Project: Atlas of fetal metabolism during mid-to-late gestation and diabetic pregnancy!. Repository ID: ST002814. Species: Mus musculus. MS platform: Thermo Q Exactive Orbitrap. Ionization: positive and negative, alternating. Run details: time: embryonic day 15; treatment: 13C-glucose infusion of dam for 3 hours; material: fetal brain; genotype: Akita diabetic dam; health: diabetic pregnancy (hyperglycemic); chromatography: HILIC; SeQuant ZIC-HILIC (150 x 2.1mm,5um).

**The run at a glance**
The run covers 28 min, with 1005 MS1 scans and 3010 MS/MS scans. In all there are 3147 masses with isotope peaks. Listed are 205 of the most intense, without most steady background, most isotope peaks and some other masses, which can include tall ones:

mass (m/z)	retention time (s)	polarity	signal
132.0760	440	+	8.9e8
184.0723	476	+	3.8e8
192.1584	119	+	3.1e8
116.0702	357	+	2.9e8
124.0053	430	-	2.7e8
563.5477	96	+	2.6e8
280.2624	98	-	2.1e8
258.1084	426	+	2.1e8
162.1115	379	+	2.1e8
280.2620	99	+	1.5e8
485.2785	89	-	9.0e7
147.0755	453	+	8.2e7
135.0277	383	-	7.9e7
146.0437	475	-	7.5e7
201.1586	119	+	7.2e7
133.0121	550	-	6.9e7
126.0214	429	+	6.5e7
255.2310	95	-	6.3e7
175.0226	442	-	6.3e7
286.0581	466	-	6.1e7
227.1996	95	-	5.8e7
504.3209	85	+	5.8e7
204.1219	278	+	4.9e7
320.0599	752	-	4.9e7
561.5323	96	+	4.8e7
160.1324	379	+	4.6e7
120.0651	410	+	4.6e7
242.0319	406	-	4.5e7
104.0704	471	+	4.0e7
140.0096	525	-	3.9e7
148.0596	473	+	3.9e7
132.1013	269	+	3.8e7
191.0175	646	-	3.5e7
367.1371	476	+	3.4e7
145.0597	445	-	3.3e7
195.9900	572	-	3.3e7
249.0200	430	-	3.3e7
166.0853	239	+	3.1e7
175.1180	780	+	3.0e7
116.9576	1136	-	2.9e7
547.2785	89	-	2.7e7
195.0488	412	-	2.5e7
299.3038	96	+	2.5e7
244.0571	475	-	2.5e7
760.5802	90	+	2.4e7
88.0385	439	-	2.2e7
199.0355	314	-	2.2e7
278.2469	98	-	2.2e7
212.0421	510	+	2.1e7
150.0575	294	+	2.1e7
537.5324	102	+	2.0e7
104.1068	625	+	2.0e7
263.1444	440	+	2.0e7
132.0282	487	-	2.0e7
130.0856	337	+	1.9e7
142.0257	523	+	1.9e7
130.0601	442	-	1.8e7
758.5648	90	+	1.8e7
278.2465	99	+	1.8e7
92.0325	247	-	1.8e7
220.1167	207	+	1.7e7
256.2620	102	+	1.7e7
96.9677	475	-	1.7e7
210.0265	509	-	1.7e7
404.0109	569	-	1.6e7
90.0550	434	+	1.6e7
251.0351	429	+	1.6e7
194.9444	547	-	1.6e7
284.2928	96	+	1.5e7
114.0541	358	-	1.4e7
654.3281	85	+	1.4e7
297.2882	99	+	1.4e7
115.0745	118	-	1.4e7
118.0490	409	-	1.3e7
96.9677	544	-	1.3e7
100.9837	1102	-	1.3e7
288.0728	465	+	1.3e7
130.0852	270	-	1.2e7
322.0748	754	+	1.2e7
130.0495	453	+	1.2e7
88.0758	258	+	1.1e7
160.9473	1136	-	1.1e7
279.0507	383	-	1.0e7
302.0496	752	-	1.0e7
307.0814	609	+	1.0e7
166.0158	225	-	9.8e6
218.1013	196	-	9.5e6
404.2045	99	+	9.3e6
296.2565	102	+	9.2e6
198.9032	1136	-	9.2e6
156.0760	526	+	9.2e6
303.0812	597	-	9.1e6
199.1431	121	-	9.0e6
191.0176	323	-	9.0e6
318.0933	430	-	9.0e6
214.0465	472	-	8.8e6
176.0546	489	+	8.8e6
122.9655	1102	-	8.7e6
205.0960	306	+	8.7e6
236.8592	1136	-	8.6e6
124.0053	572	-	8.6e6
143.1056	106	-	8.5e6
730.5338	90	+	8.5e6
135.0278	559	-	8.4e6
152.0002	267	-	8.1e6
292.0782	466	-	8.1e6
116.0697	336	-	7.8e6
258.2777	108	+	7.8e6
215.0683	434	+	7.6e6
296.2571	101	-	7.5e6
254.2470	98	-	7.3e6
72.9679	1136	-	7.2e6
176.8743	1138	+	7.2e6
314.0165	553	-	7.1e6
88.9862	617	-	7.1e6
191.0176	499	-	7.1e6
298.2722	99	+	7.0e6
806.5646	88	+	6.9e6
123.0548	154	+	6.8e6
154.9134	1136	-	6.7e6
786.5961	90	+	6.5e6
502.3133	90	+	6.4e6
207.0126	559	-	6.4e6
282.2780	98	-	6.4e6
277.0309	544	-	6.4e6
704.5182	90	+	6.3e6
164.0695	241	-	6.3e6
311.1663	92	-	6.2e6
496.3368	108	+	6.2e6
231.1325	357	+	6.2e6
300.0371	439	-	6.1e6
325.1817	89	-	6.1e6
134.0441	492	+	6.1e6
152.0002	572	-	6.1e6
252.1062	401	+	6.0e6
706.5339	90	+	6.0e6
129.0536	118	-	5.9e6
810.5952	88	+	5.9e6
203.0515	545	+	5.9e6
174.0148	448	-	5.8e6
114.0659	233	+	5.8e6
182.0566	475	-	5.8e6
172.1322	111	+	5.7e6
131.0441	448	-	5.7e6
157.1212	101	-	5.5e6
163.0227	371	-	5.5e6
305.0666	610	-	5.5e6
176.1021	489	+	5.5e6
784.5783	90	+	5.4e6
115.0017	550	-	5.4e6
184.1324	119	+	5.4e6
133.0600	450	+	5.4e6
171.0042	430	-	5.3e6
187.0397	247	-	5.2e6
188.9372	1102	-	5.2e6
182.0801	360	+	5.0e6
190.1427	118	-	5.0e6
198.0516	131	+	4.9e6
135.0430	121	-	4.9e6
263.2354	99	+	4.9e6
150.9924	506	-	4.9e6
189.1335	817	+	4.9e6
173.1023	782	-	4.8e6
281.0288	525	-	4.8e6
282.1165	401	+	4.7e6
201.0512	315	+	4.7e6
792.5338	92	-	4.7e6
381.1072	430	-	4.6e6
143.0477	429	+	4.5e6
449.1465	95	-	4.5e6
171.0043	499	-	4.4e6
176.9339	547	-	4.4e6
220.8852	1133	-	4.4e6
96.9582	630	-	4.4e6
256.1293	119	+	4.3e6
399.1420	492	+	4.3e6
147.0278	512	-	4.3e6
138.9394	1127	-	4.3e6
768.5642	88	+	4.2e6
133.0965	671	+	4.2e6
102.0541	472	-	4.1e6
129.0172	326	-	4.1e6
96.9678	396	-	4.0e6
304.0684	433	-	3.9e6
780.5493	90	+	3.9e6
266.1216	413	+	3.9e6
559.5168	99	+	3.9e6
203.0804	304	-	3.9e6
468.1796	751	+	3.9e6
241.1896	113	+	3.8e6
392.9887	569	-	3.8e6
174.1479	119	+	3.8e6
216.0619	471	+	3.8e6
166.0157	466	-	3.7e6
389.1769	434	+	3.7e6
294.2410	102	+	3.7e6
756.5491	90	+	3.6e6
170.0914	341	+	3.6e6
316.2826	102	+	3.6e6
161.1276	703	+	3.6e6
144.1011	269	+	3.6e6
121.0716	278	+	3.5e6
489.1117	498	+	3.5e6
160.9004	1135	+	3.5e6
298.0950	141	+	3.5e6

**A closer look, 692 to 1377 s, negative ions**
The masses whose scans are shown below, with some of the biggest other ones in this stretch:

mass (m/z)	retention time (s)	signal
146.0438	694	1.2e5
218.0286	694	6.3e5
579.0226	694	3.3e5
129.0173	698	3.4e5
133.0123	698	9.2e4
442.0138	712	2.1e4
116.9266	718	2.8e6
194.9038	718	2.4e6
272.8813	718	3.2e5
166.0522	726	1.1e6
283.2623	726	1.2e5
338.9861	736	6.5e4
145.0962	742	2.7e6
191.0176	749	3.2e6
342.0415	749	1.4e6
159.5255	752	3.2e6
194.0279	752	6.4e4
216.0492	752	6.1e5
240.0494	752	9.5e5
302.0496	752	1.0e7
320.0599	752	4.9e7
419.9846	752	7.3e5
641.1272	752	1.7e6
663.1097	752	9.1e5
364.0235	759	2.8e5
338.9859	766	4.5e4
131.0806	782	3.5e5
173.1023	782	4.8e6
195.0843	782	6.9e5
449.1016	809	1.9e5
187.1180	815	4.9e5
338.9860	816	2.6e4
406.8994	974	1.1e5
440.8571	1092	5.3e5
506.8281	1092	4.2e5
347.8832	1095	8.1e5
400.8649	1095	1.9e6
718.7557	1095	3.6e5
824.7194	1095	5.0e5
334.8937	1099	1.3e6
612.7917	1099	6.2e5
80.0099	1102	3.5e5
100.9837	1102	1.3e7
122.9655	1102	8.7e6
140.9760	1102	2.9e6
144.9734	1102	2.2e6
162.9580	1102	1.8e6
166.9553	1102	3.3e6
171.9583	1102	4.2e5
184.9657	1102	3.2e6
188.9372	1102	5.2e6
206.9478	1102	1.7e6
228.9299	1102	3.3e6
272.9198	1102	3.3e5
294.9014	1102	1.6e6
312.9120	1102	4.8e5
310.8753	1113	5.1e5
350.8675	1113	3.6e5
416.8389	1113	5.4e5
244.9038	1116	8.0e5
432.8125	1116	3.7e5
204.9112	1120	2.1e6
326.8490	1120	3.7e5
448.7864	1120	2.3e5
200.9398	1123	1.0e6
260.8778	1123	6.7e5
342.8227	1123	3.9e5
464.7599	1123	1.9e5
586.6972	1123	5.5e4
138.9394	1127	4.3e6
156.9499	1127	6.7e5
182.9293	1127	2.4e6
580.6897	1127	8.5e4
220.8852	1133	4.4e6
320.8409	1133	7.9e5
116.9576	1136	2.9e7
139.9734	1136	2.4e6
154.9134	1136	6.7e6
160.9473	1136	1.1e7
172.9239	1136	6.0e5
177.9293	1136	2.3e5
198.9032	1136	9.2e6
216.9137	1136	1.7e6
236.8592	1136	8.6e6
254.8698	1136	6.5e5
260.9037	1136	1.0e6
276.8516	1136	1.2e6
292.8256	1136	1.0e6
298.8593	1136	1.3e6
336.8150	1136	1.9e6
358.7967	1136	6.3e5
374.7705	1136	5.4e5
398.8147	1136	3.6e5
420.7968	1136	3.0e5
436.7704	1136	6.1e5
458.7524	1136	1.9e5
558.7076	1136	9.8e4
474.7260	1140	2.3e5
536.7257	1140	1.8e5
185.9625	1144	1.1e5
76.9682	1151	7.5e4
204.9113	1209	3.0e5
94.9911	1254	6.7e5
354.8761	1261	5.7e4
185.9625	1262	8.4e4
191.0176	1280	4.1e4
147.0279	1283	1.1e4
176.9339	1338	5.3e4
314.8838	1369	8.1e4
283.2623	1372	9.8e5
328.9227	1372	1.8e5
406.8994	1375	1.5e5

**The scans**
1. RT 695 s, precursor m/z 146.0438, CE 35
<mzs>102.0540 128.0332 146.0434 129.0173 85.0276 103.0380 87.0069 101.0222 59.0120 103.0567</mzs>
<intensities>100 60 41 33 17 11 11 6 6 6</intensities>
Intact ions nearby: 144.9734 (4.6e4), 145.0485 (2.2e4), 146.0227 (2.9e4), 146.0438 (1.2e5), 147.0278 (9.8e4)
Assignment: Mass differences fit NH3 to 129.0173, H2O to 128.0332, HNCO to 103.0380, CO2 to 102.0540.

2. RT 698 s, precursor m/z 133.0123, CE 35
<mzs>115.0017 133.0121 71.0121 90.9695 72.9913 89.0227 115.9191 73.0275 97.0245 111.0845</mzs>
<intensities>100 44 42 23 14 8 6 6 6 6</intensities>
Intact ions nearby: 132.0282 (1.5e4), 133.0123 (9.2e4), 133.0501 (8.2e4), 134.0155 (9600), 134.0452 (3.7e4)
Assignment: Mass differences fit H2O to 115.0017. The spectrum may be mixed.

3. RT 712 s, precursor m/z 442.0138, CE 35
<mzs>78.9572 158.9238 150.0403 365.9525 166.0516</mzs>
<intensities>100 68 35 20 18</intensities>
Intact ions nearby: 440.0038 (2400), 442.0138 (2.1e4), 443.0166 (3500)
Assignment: [M-H]- of C10H15N5O11P2, probably Guanosine diphosphate, Nc1nc(=O)c2ncn(C3OC(COP(=O)(O)OP(=O)(O)O)C(O)C3O)c2[nH]1. Some main peaks are unassigned, so the spectrum may be mixed.

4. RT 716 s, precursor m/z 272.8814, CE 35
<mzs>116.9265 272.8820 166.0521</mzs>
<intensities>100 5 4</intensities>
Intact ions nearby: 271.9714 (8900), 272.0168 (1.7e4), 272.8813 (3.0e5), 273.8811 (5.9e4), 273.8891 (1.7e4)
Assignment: Reads as inorganic or metal-containing ion. Confidence 0.80.

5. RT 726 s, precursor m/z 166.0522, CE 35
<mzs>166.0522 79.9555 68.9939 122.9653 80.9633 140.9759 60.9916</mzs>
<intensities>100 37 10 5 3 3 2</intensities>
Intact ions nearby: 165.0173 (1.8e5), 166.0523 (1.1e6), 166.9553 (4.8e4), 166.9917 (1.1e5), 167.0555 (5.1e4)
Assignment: Ion formula probably C7H9N3P-. Possibly formed in the source.

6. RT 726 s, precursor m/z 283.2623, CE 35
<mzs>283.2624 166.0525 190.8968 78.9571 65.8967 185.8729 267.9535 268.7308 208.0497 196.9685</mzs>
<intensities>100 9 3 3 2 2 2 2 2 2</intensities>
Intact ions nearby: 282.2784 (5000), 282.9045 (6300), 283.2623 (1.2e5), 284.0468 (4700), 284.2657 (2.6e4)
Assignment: Ion formula probably C18H35O2-. A better scan would help confirm this.

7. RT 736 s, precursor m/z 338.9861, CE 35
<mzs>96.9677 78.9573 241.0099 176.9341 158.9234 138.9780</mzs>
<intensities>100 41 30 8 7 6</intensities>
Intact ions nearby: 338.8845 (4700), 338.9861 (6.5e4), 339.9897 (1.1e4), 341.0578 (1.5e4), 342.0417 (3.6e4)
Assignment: The ion is C6H13O12P2-. A better scan would help confirm this. Some main peaks are unassigned, so the spectrum may be mixed.

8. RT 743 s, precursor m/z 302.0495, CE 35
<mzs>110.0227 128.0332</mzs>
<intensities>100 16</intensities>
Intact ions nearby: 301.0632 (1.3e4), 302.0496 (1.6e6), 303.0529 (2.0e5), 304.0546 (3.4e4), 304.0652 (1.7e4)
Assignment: Ion C11H12NO9-, likely [M-H-H2O]- of C11H15NO10; structure open. Confidence 0.88. Likely class: Carboxylic acids and derivatives. Another ion of the same compound would help confirm this.

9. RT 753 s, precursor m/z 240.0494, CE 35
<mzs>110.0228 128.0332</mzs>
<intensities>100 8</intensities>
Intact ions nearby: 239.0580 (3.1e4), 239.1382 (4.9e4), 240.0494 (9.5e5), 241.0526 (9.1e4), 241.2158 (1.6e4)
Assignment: Ion C10H10NO6-, likely [M-H]- of C10H11NO6; structure open. A better scan would help confirm this. Confidence 0.76.

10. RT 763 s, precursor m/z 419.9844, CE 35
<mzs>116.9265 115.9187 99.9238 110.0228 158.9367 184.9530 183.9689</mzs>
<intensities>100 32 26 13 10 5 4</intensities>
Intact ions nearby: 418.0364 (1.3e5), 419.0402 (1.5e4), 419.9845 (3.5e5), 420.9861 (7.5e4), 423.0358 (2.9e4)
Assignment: Reads as inorganic or metal-containing ion. Confidence 0.80.

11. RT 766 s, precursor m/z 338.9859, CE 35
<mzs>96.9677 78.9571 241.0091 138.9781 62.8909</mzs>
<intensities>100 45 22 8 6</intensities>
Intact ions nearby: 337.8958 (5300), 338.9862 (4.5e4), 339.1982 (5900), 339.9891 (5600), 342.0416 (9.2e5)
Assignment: The ion is C6H13O12P2-. A better scan would help confirm this. Some main peaks are unassigned, so the spectrum may be mixed.

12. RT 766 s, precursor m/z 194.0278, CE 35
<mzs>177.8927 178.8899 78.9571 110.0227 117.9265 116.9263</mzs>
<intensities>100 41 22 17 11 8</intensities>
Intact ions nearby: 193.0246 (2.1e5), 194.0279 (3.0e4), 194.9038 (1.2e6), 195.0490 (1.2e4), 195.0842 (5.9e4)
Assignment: Reads as inorganic or metal-containing ion. Confidence 0.80.

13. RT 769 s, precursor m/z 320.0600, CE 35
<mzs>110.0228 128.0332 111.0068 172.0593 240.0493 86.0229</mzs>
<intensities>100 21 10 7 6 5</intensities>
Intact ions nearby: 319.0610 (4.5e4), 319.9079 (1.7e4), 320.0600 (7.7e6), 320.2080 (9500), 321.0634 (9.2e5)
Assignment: Ion formula probably C11H14NO10-. Another ion of the same compound would help confirm this. Confidence 0.79.

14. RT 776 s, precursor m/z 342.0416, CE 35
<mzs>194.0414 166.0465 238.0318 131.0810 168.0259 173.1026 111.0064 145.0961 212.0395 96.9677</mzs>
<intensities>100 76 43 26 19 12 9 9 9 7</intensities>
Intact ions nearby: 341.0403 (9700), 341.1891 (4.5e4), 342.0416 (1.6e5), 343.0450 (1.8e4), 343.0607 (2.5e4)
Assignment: Appears at about the same time as scan 13, and the two masses fit one molecule, C11H15NO10, as [M-H]- there and [M+Na-2H]- here. That would make the ion C11H13NNaO10-.

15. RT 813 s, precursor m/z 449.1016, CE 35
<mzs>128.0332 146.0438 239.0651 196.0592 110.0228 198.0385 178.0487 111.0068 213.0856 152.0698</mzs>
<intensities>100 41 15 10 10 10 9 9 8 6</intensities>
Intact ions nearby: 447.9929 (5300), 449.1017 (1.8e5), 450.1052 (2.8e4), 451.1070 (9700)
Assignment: Ion formula probably C16H21N2O13-.

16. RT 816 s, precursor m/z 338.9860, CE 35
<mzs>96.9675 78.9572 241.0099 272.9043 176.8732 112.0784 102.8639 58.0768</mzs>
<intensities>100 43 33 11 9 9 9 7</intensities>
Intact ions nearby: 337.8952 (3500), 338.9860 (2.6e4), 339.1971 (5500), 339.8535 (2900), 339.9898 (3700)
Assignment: The ion is C6H13O12P2-. A better scan would help confirm this. Some main peaks are unassigned, so the spectrum may be mixed.

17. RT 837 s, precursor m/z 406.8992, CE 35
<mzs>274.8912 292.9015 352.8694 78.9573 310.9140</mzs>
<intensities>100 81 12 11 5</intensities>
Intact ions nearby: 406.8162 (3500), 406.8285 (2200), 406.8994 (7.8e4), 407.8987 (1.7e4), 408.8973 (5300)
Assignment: Reads as inorganic or metal-containing ion. Confidence 0.80.

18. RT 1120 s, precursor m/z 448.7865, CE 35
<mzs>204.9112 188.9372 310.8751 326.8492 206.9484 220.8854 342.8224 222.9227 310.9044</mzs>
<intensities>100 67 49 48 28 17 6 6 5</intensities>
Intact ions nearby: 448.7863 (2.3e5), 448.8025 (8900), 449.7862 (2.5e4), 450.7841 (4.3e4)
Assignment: Reads as inorganic or metal-containing ion. Confidence 0.80.

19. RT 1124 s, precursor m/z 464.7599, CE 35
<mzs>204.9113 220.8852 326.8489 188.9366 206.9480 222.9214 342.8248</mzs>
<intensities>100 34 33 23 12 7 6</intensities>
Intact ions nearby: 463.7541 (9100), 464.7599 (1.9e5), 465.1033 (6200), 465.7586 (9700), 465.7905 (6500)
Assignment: Reads as inorganic or metal-containing ion. Confidence 0.80.

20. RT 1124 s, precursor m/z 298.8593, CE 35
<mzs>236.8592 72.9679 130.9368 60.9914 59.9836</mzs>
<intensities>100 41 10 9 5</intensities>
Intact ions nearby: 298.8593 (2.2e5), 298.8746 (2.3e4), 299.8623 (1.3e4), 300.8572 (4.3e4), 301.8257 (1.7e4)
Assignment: Reads as inorganic or metal-containing ion. Confidence 0.80.

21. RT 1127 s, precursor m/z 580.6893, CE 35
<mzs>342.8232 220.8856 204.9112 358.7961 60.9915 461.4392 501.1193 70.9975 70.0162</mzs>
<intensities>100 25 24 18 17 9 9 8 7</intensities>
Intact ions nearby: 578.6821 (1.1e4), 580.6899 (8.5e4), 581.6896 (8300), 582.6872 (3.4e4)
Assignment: Reads as inorganic or metal-containing ion. Confidence 0.80.

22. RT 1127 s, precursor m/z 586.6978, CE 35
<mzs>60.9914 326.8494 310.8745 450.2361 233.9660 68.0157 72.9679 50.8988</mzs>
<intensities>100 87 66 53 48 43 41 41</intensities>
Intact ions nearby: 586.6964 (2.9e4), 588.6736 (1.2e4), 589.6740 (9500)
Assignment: Reads as inorganic or metal-containing ion. Confidence 0.65.

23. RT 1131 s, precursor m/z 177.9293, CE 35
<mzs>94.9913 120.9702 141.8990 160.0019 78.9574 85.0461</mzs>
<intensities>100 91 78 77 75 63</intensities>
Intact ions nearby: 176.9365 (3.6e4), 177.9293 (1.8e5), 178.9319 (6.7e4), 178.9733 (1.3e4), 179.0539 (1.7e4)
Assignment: Reads as inorganic or metal-containing ion. A better scan would help confirm this. Confidence 0.78.

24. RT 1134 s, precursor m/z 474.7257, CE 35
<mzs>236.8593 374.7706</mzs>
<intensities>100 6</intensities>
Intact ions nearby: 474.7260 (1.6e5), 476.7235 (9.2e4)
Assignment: Reads as inorganic or metal-containing ion. A better scan would help confirm this. Confidence 0.77.

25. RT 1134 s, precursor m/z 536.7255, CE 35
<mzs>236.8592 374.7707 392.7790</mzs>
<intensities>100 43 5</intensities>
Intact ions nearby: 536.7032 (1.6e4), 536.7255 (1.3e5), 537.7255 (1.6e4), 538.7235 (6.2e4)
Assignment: Reads as inorganic or metal-containing ion. Confidence 0.80.

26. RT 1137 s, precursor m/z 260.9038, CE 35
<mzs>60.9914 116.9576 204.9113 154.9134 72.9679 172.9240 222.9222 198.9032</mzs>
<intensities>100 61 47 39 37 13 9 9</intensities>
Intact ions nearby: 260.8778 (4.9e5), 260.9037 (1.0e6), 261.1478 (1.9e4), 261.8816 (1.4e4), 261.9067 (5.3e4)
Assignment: Reads as inorganic or metal-containing ion. Confidence 0.80.

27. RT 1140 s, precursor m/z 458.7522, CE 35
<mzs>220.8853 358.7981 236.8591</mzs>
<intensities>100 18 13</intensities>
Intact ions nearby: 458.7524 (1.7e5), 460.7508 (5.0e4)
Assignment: Reads as inorganic or metal-containing ion. Confidence 0.80.

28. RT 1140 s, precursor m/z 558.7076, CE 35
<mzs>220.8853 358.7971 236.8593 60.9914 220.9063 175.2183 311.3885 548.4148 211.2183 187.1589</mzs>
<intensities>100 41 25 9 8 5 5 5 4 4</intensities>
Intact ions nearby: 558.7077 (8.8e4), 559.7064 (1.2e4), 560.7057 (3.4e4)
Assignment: Reads as inorganic or metal-containing ion. Confidence 0.80.

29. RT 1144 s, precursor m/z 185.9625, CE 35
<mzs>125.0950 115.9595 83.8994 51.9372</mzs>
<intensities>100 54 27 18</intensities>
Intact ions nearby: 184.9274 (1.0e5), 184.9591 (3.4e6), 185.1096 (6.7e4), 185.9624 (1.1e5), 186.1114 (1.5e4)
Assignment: Reads as inorganic or metal-containing ion. Confidence 0.65.

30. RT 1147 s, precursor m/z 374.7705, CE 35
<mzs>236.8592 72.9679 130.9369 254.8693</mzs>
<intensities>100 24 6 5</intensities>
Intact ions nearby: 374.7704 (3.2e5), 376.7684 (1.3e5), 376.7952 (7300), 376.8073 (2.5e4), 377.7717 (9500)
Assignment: Reads as inorganic or metal-containing ion. Confidence 0.80.

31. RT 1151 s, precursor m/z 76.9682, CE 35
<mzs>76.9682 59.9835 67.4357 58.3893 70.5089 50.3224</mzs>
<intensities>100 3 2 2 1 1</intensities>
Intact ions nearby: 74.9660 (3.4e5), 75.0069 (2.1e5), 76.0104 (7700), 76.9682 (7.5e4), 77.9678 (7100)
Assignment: Reads as inorganic or metal-containing ion. A better scan would help confirm this. Confidence 0.78.

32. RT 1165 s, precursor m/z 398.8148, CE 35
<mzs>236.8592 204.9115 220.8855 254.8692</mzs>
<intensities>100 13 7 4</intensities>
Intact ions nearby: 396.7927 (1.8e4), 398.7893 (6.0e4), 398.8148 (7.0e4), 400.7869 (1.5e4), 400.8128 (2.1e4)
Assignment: Reads as inorganic or metal-containing ion. Confidence 0.80.

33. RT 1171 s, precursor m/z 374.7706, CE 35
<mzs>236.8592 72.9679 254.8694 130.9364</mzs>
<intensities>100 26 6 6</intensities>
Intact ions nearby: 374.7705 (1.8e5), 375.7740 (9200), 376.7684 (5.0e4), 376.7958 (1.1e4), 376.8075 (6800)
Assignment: Reads as inorganic or metal-containing ion. Confidence 0.80.

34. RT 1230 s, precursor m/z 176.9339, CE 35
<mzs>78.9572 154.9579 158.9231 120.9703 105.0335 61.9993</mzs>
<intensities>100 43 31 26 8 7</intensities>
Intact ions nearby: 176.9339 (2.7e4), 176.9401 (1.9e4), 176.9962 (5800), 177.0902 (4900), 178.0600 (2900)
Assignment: Reads as inorganic or metal-containing ion. Confidence 0.80. The spectrum may be mixed.

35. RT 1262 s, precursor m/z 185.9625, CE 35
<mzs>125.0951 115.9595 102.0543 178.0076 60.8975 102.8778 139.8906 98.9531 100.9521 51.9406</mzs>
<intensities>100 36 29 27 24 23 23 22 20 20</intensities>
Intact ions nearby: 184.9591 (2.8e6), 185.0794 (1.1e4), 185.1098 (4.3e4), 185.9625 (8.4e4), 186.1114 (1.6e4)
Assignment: Reads as inorganic or metal-containing ion. Confidence 0.65.

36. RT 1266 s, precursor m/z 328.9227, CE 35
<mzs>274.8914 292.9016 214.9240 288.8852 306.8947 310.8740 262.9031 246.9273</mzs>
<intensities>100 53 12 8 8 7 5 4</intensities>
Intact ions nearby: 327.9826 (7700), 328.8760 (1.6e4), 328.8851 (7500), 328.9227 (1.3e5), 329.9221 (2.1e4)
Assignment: Reads as inorganic or metal-containing ion. Confidence 0.80.

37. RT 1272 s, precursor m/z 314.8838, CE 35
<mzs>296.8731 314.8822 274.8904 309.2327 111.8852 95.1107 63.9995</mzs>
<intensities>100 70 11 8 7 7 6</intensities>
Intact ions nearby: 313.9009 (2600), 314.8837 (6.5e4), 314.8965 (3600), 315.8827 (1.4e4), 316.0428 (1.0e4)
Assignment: Reads as inorganic or metal-containing ion. Confidence 0.65.

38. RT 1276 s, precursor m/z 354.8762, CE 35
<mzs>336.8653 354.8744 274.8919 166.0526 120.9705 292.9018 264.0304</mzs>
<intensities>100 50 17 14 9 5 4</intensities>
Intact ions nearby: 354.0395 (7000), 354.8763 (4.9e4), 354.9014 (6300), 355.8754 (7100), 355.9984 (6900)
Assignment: Reads as inorganic or metal-containing ion. Confidence 0.80.

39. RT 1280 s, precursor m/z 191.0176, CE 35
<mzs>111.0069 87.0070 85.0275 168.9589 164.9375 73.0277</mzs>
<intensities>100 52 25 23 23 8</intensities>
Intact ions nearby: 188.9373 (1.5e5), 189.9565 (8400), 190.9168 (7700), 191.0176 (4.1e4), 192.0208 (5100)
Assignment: The ion is C6H7O7-. A better scan would help confirm this. Some main peaks are unassigned, so the spectrum may be mixed.

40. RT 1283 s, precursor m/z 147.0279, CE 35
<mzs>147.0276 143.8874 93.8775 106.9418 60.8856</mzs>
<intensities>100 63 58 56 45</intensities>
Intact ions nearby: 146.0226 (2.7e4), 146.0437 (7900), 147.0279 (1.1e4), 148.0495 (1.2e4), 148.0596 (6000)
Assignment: Reads as inorganic or metal-containing ion. Confidence 0.65.

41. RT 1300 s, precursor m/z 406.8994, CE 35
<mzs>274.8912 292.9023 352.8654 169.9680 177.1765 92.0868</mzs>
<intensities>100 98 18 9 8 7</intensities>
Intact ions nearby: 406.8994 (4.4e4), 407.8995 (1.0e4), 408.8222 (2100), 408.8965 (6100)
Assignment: Reads as inorganic or metal-containing ion. Confidence 0.80.

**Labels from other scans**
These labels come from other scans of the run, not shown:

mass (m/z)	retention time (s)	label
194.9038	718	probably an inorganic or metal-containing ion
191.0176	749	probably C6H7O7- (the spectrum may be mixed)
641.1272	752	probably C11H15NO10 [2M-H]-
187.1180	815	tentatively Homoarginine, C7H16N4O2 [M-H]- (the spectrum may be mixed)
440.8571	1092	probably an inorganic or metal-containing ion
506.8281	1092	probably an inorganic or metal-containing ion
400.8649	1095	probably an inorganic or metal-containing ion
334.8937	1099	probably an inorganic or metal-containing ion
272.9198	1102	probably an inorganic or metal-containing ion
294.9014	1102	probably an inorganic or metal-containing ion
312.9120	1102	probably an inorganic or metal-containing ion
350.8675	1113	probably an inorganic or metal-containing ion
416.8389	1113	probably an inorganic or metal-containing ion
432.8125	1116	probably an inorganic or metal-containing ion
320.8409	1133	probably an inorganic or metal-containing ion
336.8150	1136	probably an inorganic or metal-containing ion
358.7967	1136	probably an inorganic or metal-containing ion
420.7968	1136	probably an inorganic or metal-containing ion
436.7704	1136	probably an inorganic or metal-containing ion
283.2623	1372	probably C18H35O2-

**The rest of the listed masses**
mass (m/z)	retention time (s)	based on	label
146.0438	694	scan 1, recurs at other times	unlabelled (perhaps background, or a peak's tail)
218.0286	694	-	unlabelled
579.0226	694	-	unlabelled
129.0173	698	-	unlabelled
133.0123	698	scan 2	unlabelled
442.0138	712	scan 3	likely Guanosine diphosphate, C10H15N5O11P2 [M-H]- (the spectrum may be mixed)
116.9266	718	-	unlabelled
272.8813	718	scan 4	probably an inorganic or metal-containing ion
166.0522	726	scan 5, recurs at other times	tentatively C7H9N3P- (perhaps background, or a peak's tail)
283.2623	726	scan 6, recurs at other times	tentatively C18H35O2- (perhaps background, or a peak's tail)
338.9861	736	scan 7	probably C6H13O12P2- (the spectrum may be mixed)
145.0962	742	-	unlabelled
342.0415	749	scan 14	probably C11H13NNaO10-
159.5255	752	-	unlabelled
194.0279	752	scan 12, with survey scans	probably an isotope peak of 193.0245
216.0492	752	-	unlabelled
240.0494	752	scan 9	probably C10H11NO6 [M-H]-
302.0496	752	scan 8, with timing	probably [M-H-H2O]- of the molecule that gives 641.1272 (C11H15NO10)
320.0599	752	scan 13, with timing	probably [M-H]- of the molecule that gives 641.1272 (C11H15NO10)
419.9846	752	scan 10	probably an inorganic or metal-containing ion
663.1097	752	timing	probably [2M+Na-2H]- of the molecule that gives 641.1272 (C11H15NO10)
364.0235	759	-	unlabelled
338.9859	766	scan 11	probably C6H13O12P2- (the spectrum may be mixed)
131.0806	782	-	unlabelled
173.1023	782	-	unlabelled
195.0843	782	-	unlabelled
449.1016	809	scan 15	tentatively C16H21N2O13-
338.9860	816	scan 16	probably C6H13O12P2- (the spectrum may be mixed)
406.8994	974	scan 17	probably an inorganic or metal-containing ion
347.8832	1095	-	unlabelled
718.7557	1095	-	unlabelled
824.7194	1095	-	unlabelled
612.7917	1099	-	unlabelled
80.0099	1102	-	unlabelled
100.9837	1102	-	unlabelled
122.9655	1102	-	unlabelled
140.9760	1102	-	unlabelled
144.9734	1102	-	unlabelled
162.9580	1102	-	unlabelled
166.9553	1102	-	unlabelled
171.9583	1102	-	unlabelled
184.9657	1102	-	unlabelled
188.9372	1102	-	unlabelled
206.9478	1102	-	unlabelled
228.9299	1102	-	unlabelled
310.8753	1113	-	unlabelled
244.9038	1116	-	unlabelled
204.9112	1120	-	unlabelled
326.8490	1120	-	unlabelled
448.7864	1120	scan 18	probably an inorganic or metal-containing ion
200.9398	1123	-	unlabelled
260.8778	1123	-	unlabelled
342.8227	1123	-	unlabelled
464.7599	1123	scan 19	probably an inorganic or metal-containing ion
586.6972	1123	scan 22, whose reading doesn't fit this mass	unlabelled
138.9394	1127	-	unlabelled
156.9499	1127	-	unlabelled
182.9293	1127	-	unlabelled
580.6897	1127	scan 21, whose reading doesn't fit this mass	unlabelled
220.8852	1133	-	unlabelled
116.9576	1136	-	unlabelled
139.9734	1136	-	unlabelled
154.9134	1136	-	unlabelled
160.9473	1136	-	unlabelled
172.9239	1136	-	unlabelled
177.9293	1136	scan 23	probably an inorganic or metal-containing ion
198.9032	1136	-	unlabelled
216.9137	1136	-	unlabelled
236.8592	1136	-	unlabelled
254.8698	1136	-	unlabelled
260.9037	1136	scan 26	probably an inorganic or metal-containing ion
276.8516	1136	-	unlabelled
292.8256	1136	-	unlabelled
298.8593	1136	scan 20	probably an inorganic or metal-containing ion
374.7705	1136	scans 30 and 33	probably an inorganic or metal-containing ion
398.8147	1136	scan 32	probably an inorganic or metal-containing ion
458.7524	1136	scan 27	probably an inorganic or metal-containing ion
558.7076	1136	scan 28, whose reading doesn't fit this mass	unlabelled
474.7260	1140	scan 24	probably an inorganic or metal-containing ion
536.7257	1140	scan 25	probably an inorganic or metal-containing ion
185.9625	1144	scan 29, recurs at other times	probably an inorganic or metal-containing ion (perhaps background, or a peak's tail)
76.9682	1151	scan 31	probably an inorganic or metal-containing ion
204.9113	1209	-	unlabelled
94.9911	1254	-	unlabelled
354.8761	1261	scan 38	probably an inorganic or metal-containing ion
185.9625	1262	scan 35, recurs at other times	probably an inorganic or metal-containing ion (perhaps background, or a peak's tail)
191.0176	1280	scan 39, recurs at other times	probably C6H7O7- (the spectrum may be mixed) (perhaps background, or a peak's tail)
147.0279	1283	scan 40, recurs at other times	probably an inorganic or metal-containing ion (perhaps background, or a peak's tail)
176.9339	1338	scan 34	probably an inorganic or metal-containing ion
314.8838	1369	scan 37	probably an inorganic or metal-containing ion
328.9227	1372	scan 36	probably an inorganic or metal-containing ion
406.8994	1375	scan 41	probably an inorganic or metal-containing ion

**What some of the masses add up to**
- At 752 s, 4 masses probably come from one molecule, C11H15NO10: 641.1272 [2M-H]-, 320.0599 [M-H]-, 302.0496 [M-H-H2O]- and 663.1097 [2M+Na-2H]-.